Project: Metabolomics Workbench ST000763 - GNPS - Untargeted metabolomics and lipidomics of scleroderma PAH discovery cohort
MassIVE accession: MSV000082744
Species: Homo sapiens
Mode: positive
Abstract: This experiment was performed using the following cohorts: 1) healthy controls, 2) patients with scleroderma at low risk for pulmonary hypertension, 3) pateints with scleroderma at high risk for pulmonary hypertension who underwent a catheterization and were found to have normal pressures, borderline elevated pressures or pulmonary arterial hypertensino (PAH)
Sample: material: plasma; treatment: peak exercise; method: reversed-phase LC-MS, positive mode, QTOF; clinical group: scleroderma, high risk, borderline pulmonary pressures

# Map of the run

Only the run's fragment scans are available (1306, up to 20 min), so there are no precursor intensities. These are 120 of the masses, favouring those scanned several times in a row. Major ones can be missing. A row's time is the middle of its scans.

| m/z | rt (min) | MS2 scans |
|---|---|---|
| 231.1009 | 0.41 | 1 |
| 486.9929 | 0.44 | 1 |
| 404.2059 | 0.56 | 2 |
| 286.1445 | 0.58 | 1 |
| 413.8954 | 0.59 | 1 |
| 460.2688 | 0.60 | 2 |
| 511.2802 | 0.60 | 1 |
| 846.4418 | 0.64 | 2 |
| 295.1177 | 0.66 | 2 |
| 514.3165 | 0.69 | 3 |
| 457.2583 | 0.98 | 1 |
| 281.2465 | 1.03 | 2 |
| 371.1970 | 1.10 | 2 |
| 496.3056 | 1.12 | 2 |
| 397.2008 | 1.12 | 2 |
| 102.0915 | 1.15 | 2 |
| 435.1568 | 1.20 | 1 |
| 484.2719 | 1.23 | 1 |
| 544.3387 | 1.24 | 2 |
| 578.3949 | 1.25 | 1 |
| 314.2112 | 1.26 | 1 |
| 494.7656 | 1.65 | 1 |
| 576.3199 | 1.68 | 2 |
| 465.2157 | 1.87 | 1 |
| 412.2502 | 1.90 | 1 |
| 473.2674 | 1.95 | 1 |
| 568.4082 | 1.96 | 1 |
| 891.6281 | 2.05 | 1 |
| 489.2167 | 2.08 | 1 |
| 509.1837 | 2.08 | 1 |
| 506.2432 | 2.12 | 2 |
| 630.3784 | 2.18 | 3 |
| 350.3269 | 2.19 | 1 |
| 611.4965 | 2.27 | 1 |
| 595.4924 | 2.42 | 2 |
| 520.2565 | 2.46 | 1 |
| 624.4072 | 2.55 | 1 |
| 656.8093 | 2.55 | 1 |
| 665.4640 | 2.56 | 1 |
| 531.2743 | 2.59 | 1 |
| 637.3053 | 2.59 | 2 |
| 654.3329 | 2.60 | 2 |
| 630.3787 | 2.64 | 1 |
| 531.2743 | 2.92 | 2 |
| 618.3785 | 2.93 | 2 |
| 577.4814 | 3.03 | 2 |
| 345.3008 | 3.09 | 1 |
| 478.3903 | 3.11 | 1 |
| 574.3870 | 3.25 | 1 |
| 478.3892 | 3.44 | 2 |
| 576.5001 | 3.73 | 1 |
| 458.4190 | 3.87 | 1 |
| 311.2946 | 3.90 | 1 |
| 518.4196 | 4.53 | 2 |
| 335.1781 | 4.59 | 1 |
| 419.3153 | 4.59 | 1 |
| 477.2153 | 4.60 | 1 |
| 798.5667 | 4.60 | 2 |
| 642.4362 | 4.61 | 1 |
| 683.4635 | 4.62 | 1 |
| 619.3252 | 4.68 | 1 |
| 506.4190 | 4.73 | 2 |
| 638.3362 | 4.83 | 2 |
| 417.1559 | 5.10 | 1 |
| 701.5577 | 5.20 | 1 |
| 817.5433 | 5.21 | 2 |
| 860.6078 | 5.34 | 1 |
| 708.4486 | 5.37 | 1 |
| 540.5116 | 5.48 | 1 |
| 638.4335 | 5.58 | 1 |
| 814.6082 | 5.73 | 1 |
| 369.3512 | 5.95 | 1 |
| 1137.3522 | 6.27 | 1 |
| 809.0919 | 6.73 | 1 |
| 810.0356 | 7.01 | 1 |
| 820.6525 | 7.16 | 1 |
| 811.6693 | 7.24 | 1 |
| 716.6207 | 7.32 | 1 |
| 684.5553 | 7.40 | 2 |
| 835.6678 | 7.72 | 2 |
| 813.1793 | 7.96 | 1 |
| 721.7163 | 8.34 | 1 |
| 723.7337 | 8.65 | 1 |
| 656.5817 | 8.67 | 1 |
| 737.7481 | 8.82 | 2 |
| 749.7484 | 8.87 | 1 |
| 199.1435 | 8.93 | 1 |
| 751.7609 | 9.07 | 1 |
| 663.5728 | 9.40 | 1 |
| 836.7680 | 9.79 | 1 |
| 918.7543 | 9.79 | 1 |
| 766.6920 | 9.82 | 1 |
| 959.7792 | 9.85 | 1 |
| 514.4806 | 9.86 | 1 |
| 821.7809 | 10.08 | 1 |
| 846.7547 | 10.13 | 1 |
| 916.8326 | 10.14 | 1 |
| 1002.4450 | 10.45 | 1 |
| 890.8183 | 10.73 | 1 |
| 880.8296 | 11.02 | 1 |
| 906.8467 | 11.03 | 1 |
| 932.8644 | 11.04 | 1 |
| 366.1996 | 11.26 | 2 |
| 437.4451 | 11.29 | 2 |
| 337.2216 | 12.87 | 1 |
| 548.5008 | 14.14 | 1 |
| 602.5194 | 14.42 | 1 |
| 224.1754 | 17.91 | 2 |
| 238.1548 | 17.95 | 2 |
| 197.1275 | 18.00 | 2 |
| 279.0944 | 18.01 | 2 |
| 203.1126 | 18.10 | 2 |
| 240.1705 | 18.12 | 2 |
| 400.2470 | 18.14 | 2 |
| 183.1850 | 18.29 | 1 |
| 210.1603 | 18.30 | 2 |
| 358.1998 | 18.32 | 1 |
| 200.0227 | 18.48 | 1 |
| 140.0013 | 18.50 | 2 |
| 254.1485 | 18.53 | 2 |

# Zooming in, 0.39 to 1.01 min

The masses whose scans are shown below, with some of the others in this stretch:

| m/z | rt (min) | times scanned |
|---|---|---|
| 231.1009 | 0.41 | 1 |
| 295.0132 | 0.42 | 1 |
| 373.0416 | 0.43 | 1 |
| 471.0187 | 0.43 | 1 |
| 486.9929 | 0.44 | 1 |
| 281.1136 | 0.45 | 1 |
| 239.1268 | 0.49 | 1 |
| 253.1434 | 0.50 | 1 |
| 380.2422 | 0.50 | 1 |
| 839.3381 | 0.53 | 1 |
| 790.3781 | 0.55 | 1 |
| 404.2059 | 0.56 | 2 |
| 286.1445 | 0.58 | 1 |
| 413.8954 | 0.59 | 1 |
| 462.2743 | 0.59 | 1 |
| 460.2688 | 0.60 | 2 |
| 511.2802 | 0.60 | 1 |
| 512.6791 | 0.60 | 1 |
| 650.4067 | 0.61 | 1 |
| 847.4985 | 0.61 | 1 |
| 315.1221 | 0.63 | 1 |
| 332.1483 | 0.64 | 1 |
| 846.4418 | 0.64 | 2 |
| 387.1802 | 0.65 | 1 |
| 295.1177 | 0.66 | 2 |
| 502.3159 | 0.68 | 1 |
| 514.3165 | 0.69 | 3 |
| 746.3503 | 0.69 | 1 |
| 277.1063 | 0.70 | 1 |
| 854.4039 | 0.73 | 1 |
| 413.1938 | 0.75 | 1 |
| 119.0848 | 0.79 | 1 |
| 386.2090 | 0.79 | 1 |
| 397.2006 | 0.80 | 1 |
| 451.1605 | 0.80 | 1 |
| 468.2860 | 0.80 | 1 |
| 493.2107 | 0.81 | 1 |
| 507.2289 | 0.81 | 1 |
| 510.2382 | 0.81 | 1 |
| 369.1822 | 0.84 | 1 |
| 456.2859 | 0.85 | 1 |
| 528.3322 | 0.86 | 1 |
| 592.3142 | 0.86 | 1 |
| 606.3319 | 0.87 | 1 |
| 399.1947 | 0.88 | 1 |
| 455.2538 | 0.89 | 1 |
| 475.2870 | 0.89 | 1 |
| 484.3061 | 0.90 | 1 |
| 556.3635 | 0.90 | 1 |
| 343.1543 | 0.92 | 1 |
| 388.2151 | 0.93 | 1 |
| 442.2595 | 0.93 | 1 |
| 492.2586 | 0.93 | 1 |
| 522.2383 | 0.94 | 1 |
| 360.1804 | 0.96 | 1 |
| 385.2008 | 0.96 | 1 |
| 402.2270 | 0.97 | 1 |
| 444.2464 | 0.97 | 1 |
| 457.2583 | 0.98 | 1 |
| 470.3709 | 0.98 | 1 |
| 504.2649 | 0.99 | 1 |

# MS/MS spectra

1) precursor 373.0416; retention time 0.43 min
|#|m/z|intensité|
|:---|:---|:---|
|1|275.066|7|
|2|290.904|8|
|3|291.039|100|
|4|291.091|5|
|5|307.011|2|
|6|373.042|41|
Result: Ranked ion formulas (unconfirmed): C11H15N2NaO9P+ 0.69. The first would be C11H15N2O9P as [M+Na]+. If C11H15N2NaO9P+: fragment formulas: 291.039 C9H12N2O7P+, 275.066 C11H12N2NaO5+. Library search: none.

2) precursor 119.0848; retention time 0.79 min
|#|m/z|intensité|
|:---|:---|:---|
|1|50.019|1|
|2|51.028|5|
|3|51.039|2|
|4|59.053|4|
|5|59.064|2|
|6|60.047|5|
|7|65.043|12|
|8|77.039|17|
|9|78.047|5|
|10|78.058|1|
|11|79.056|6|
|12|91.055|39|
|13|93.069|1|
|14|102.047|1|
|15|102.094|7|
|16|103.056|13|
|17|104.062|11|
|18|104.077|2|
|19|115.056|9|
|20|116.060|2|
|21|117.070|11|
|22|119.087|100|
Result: Losses from the precursor: C3H6 to 77.039. Fragments with one fitting formula: 117.070 C9H9+, 91.055 C7H7+, 77.039 C6H5+. Often a marker: 91.055 (benzyl or tropylium); isomers are possible. No confident formula. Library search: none.

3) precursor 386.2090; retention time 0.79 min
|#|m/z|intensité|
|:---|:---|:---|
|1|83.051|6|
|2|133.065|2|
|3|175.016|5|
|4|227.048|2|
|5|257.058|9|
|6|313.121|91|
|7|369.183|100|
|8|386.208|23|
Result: Tentative composition C19H33NO5P+.
Annotated peaks: m/z 386.208 precursor; m/z 369.183 C19H30O5P+ (loss of NH3); m/z 313.121 C15H22O5P+ (loss of C4H11N); m/z 257.058 C11H14O5P+; m/z 175.016 C6H8O4P+

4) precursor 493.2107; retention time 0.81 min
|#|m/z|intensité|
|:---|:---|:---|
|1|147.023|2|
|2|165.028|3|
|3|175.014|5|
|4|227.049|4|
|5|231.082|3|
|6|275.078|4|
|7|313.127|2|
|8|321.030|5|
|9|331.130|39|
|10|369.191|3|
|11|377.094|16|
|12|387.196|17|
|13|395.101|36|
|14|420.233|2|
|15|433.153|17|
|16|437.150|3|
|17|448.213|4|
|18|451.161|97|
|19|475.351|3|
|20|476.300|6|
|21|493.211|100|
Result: Tentative composition C22H39O8P2+. Another ion of the same compound would help confirm this.

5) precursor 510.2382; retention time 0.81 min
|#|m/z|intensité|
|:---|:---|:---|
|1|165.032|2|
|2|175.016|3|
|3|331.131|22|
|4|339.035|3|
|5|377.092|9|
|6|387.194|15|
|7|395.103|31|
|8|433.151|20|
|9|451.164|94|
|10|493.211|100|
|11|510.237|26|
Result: Likely formula C22H38O8P2 ([M+NH4]+, ion C22H42NO8P2+). This scan alone may not settle the call.
Annotated peaks: m/z 510.237 precursor; m/z 493.211 C22H39O8P2+ (loss of NH3); m/z 451.164 C19H33O8P2+ (loss of C3H9N); m/z 395.103 C15H25O8P2+

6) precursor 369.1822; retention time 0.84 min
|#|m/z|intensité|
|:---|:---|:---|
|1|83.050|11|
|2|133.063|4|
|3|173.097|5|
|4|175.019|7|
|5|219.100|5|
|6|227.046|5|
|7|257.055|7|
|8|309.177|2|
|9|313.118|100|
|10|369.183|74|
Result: Tentative composition C21H25N2O4+.
Annotated peaks: m/z 369.183 precursor; m/z 313.118 C17H17N2O4+ (loss of C4H8); m/z 257.055 C13H9N2O4+; m/z 227.046 C12H7N2O3+; m/z 173.097 C12H13O+; m/z 83.050 C5H7O+

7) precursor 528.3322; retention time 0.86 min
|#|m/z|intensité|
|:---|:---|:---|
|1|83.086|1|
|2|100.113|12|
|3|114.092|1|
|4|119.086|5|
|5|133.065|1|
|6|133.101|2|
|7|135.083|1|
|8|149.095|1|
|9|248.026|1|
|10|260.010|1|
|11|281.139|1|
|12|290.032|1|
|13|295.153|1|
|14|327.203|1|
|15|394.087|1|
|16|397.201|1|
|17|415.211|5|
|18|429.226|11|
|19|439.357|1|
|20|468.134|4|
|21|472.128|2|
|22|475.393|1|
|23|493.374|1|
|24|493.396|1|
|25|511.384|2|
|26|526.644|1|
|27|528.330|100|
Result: Fragments with one fitting formula: 133.101 C10H13+, 119.086 C9H11+, 114.092 C6H12NO+, 83.086 C6H11+. No confident formula. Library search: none.

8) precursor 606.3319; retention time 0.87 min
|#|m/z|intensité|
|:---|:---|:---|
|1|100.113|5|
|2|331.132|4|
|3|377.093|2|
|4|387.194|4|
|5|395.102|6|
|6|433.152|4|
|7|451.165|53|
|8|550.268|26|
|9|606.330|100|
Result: Losses from the precursor: C4H8 to 550.268. Ranked ion formulas (unconfirmed): C29H52NO10S+ 0.17. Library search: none.

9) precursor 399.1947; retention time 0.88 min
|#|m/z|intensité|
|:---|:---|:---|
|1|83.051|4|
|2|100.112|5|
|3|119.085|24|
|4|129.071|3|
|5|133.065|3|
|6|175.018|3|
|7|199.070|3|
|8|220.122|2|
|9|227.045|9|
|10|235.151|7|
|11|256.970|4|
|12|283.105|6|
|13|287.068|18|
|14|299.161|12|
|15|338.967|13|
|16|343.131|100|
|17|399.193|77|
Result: Fragments with one fitting formula: 119.085 C9H11+, 100.112 C6H14N+. No confident formula. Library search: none.

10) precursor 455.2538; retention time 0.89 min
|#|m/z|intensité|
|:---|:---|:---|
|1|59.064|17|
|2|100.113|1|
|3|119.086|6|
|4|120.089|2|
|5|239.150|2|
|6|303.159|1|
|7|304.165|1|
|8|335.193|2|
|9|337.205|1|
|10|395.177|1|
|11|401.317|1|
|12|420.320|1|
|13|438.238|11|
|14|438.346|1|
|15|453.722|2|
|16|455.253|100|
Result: Tentative composition C26H35N2O5+. Another ion of the same compound would help confirm this.

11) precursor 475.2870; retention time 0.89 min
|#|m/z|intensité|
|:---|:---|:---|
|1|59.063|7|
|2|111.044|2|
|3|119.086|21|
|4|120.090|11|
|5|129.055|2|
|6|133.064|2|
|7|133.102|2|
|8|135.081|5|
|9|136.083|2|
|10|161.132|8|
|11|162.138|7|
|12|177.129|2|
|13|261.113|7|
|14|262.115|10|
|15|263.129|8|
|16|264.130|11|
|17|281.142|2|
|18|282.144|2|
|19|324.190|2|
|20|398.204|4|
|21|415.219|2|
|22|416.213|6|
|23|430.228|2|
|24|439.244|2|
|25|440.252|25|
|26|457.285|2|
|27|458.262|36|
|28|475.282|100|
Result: Losses from the precursor: NH3 to 458.262, H2O + NH3 to 440.252, C3H9N to 416.213. Fragments with one fitting formula: 133.102 C10H13+, 119.086 C9H11+. No confident formula. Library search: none.

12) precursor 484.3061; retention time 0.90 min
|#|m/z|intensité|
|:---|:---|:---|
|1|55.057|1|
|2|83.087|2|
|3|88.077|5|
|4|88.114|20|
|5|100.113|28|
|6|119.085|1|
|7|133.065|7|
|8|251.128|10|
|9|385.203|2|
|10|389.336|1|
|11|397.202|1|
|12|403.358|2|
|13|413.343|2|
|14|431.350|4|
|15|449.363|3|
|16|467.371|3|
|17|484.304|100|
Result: Tentative composition C22H47NO8P+. This spectrum alone may not be enough to confirm it.
Annotated peaks: m/z 484.304 precursor; m/z 397.202 C17H34O8P+ (loss of C5H13N); m/z 251.128 C14H19O4+; m/z 133.065 C9H9O+; m/z 100.113 C6H14N+

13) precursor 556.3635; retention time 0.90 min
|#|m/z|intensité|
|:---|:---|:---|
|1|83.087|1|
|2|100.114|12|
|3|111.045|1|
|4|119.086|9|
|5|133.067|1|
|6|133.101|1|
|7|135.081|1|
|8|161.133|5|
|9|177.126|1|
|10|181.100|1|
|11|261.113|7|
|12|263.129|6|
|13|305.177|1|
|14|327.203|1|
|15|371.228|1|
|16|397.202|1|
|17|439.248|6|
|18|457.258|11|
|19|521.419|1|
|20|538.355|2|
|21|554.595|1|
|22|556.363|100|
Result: Losses from the precursor: H2O to 538.355. Fragments with one fitting formula: 161.133 C12H17+, 135.081 C9H11O+, 133.101 C10H13+, 119.086 C9H11+, 83.087 C6H11+. No confident formula. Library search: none.

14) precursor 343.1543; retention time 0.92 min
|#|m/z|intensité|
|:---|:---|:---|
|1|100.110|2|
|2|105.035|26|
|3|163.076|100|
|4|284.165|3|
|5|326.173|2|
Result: Tentatively Di(propylene glycol) dibenzoate, CC(COCC(C)OC(=O)c1ccccc1)OC(=O)c1ccccc1 (C20H22O5, [M+H]+).
Annotated peaks: m/z 163.076 C10H11O2+; m/z 105.035 C7H5O+
Possible structures for C20H22O5 [M+H]+ (probability): Di(propylene glycol) dibenzoate, CC(COCC(C)OC(=O)c1ccccc1)OC(=O)c1ccccc1: 0.68; 2-(2-benzoyloxypropoxy)propyl benzoate, CC(COC(=O)c1ccccc1)OCC(C)OC(=O)c1ccccc1: 0.09; 3-(3-benzoyloxypropoxy)propyl benzoate, O=C(OCCCOCCCOC(=O)c1ccccc1)c1ccccc1: 0.08; 2-(1-benzoyloxypropan-2-yloxy)propyl benzoate, CC(COC(=O)c1ccccc1)OC(C)COC(=O)c1ccccc1: 0.08; none of these: 0.07

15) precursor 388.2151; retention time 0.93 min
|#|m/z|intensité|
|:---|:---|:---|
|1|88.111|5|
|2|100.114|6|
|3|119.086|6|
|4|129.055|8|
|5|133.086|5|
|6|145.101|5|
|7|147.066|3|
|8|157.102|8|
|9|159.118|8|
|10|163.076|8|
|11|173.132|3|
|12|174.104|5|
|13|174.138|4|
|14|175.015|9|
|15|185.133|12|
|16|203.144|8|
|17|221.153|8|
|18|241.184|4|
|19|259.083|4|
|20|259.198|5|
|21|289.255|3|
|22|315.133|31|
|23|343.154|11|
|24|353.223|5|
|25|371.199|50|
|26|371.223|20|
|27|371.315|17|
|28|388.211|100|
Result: Fragments with one fitting formula: 173.132 C13H17+, 159.118 C12H15+, 157.102 C12H13+, 145.101 C11H13+, 129.055 C6H9O3+, 119.086 C9H11+, 88.111 C5H14N+. No confident formula. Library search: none.

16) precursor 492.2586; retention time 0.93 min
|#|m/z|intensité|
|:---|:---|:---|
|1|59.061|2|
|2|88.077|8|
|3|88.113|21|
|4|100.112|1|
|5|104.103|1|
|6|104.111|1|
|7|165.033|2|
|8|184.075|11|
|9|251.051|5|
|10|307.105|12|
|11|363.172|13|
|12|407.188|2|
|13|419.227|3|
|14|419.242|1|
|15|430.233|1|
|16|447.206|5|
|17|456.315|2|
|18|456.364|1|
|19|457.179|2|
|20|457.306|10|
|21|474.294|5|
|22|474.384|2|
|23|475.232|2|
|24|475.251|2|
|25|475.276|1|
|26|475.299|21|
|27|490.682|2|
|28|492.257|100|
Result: Fragments with one fitting formula: 100.112 C6H14N+, 88.077 C4H10NO+, 59.061 C2H7N2+. No confident formula. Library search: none.

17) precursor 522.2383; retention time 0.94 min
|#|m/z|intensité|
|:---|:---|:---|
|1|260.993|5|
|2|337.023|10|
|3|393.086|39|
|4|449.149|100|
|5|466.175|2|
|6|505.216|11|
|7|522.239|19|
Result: Ranked ion formulas (unconfirmed): C23H42NO8P2+ 0.21. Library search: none.

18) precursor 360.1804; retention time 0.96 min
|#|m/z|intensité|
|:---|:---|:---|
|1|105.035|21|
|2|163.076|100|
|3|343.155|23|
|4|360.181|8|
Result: Appears at about the same time as scan 14, and the two masses fit one molecule, C20H22O5, as [M+H]+ there and [M+NH4]+ here. [M+NH4]+ of C20H22O5; a weak lead is Di(propylene glycol) dibenzoate, CC(COCC(C)OC(=O)c1ccccc1)OC(=O)c1ccccc1 or something close to it.
Annotated peaks: m/z 360.181 precursor; m/z 343.155 C20H23O5+ (loss of NH3); m/z 163.076 C10H11O2+; m/z 105.035 C7H5O+
Possible structures for C20H22O5 [M+NH4]+ (probability): Di(propylene glycol) dibenzoate, CC(COCC(C)OC(=O)c1ccccc1)OC(=O)c1ccccc1: 0.40; 3-(3-benzoyloxypropoxy)propyl benzoate, O=C(OCCCOCCCOC(=O)c1ccccc1)c1ccccc1: 0.08; 2-(2-benzoyloxypropoxy)propyl benzoate, CC(COC(=O)c1ccccc1)OCC(C)OC(=O)c1ccccc1: 0.04; 2-(1-benzoyloxypropan-2-yloxy)propyl benzoate, CC(COC(=O)c1ccccc1)OC(C)COC(=O)c1ccccc1: 0.03; none of these: 0.45

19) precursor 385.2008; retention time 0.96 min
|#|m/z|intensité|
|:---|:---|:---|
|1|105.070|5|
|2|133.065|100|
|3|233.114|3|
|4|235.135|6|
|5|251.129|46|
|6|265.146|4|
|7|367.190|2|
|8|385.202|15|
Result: Likely formula C23H28O5 ([M+H]+, ion C23H29O5+).
Annotated peaks: m/z 385.202 precursor; m/z 251.129 C14H19O4+; m/z 133.065 C9H9O+; m/z 105.070 C8H9+

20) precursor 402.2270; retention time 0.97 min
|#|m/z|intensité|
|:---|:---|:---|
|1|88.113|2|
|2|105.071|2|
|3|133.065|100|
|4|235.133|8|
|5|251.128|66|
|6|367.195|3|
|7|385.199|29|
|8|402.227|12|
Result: Appears at about the same time as scan 19, and the two masses fit one molecule, C23H28O5, as [M+H]+ there and [M+NH4]+ here. That would make the ion C23H32NO5+.
Annotated peaks: m/z 402.227 precursor; m/z 385.199 C23H29O5+ (loss of NH3); m/z 251.128 C14H19O4+; m/z 235.133 C14H19O3+; m/z 133.065 C9H9O+

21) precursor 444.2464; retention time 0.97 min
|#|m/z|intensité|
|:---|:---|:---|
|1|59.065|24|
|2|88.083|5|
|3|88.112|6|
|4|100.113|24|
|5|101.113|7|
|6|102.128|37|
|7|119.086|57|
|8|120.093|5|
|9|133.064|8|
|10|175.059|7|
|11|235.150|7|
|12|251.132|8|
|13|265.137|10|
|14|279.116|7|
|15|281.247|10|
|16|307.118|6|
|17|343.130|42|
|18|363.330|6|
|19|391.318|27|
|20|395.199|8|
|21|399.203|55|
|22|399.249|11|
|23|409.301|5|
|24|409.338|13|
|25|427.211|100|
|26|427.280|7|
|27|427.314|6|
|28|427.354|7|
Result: Fragments with one fitting formula: 119.086 C9H11+, 102.128 C6H16N+, 100.113 C6H14N+, 88.112 C5H14N+. No confident formula. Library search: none.

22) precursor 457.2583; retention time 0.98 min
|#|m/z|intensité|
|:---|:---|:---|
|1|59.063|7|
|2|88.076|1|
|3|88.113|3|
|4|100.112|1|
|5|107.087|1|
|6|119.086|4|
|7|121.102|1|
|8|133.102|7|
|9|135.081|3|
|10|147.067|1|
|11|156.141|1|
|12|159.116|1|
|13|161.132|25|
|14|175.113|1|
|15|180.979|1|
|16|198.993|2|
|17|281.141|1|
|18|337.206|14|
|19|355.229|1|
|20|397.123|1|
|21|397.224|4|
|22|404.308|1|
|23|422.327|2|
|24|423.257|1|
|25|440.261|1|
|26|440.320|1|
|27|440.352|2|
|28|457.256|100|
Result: Fragments with one fitting formula: 161.132 C12H17+, 135.081 C9H11O+, 133.102 C10H13+, 121.102 C9H13+, 119.086 C9H11+, 88.113 C5H14N+. No confident formula. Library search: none.

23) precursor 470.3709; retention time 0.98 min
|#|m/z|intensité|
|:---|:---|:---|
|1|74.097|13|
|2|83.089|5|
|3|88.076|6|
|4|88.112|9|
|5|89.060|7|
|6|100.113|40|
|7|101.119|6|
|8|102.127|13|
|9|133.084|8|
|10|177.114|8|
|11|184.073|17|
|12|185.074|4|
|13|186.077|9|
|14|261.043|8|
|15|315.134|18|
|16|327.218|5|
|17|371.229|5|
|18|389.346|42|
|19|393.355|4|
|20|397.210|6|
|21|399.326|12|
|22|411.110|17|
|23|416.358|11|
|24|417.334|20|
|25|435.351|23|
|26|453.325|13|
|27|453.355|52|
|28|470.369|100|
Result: Fragments with one fitting formula: 102.127 C6H16N+, 100.113 C6H14N+, 89.060 C4H9O2+, 88.112 C5H14N+, 88.076 C4H10NO+, 74.097 C4H12N+. No confident formula. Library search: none.

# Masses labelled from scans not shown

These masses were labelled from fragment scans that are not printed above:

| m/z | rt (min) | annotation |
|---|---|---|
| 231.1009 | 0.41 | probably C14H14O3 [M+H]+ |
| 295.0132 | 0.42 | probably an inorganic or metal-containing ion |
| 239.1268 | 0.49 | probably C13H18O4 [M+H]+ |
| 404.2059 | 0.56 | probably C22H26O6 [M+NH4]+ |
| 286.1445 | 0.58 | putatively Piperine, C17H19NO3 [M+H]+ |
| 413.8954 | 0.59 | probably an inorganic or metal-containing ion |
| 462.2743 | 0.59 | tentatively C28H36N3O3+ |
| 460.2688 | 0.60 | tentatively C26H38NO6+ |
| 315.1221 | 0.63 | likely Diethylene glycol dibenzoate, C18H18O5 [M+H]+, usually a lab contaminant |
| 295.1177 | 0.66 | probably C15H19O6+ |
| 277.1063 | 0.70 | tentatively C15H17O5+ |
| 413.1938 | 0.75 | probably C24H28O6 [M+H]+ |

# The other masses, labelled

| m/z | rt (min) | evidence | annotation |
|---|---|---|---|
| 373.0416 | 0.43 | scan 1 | unknown |
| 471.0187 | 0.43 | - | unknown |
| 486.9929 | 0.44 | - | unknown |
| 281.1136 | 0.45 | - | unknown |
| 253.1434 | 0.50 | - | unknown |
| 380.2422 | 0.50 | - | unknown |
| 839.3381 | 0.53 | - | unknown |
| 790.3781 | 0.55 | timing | probably [2M+NH4]+ of the molecule that gives 404.2059 (C22H26O6) |
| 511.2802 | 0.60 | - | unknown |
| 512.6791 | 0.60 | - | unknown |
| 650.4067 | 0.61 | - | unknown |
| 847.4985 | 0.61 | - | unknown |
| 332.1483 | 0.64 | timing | probably [M+NH4]+ of the molecule that gives 315.1221 (likely Diethylene glycol dibenzoate), usually a lab contaminant |
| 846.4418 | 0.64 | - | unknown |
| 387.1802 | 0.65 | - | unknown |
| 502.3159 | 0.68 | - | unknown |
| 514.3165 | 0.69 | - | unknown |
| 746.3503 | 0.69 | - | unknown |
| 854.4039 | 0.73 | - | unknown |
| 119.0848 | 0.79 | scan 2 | unknown |
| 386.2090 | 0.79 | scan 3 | tentatively C19H33NO5P+ |
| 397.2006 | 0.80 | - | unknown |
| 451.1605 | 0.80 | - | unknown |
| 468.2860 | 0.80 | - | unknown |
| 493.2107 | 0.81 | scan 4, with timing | probably [M+H]+ of the molecule that gives 510.2382 (C22H38O8P2) |
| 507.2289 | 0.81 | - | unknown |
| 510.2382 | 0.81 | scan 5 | probably C22H38O8P2 [M+NH4]+ |
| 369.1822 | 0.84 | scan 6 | tentatively C21H25N2O4+ |
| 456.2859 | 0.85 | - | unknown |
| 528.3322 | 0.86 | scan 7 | unknown |
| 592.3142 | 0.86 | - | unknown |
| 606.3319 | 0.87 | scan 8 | unknown |
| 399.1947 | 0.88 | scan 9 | unknown |
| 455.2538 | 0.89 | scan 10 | tentatively C26H35N2O5+ |
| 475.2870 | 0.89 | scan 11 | unknown |
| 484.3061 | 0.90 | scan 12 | tentatively C22H47NO8P+ |
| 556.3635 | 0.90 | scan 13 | unknown |
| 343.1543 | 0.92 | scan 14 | tentatively Di(propylene glycol) dibenzoate, C20H22O5 [M+H]+, usually a lab contaminant |
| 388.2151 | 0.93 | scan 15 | unknown |
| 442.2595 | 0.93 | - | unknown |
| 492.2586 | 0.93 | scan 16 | unknown |
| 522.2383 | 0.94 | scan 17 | unknown |
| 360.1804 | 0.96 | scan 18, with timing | probably [M+NH4]+ of the molecule that gives 343.1543 (tentatively Di(propylene glycol) dibenzoate), usually a lab contaminant |
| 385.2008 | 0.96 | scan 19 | probably C23H28O5 [M+H]+ |
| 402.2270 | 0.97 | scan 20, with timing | probably [M+NH4]+ of the molecule that gives 385.2008 (C23H28O5) |
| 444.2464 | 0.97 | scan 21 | unknown |
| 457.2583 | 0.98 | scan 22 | unknown |
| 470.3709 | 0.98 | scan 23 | unknown |
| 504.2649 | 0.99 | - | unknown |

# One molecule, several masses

- At 0.56 min, 2 masses probably come from one molecule, C22H26O6: 404.2059 [M+NH4]+ and 790.3781 [2M+NH4]+.
- At 0.63 min, 2 masses probably come from one molecule, likely Diethylene glycol dibenzoate (C18H18O5), usually a lab contaminant: 315.1221 [M+H]+ and 332.1483 [M+NH4]+.
- At 0.81 min, 2 masses probably come from one molecule, C22H38O8P2: 510.2382 [M+NH4]+ and 493.2107 [M+H]+.
- At 0.92 min, 2 masses probably come from one molecule, tentatively Di(propylene glycol) dibenzoate (C20H22O5), usually a lab contaminant: 343.1543 [M+H]+ and 360.1804 [M+NH4]+.
- At 0.96 min, 2 masses probably come from one molecule, C23H28O5: 385.2008 [M+H]+ and 402.2270 [M+NH4]+.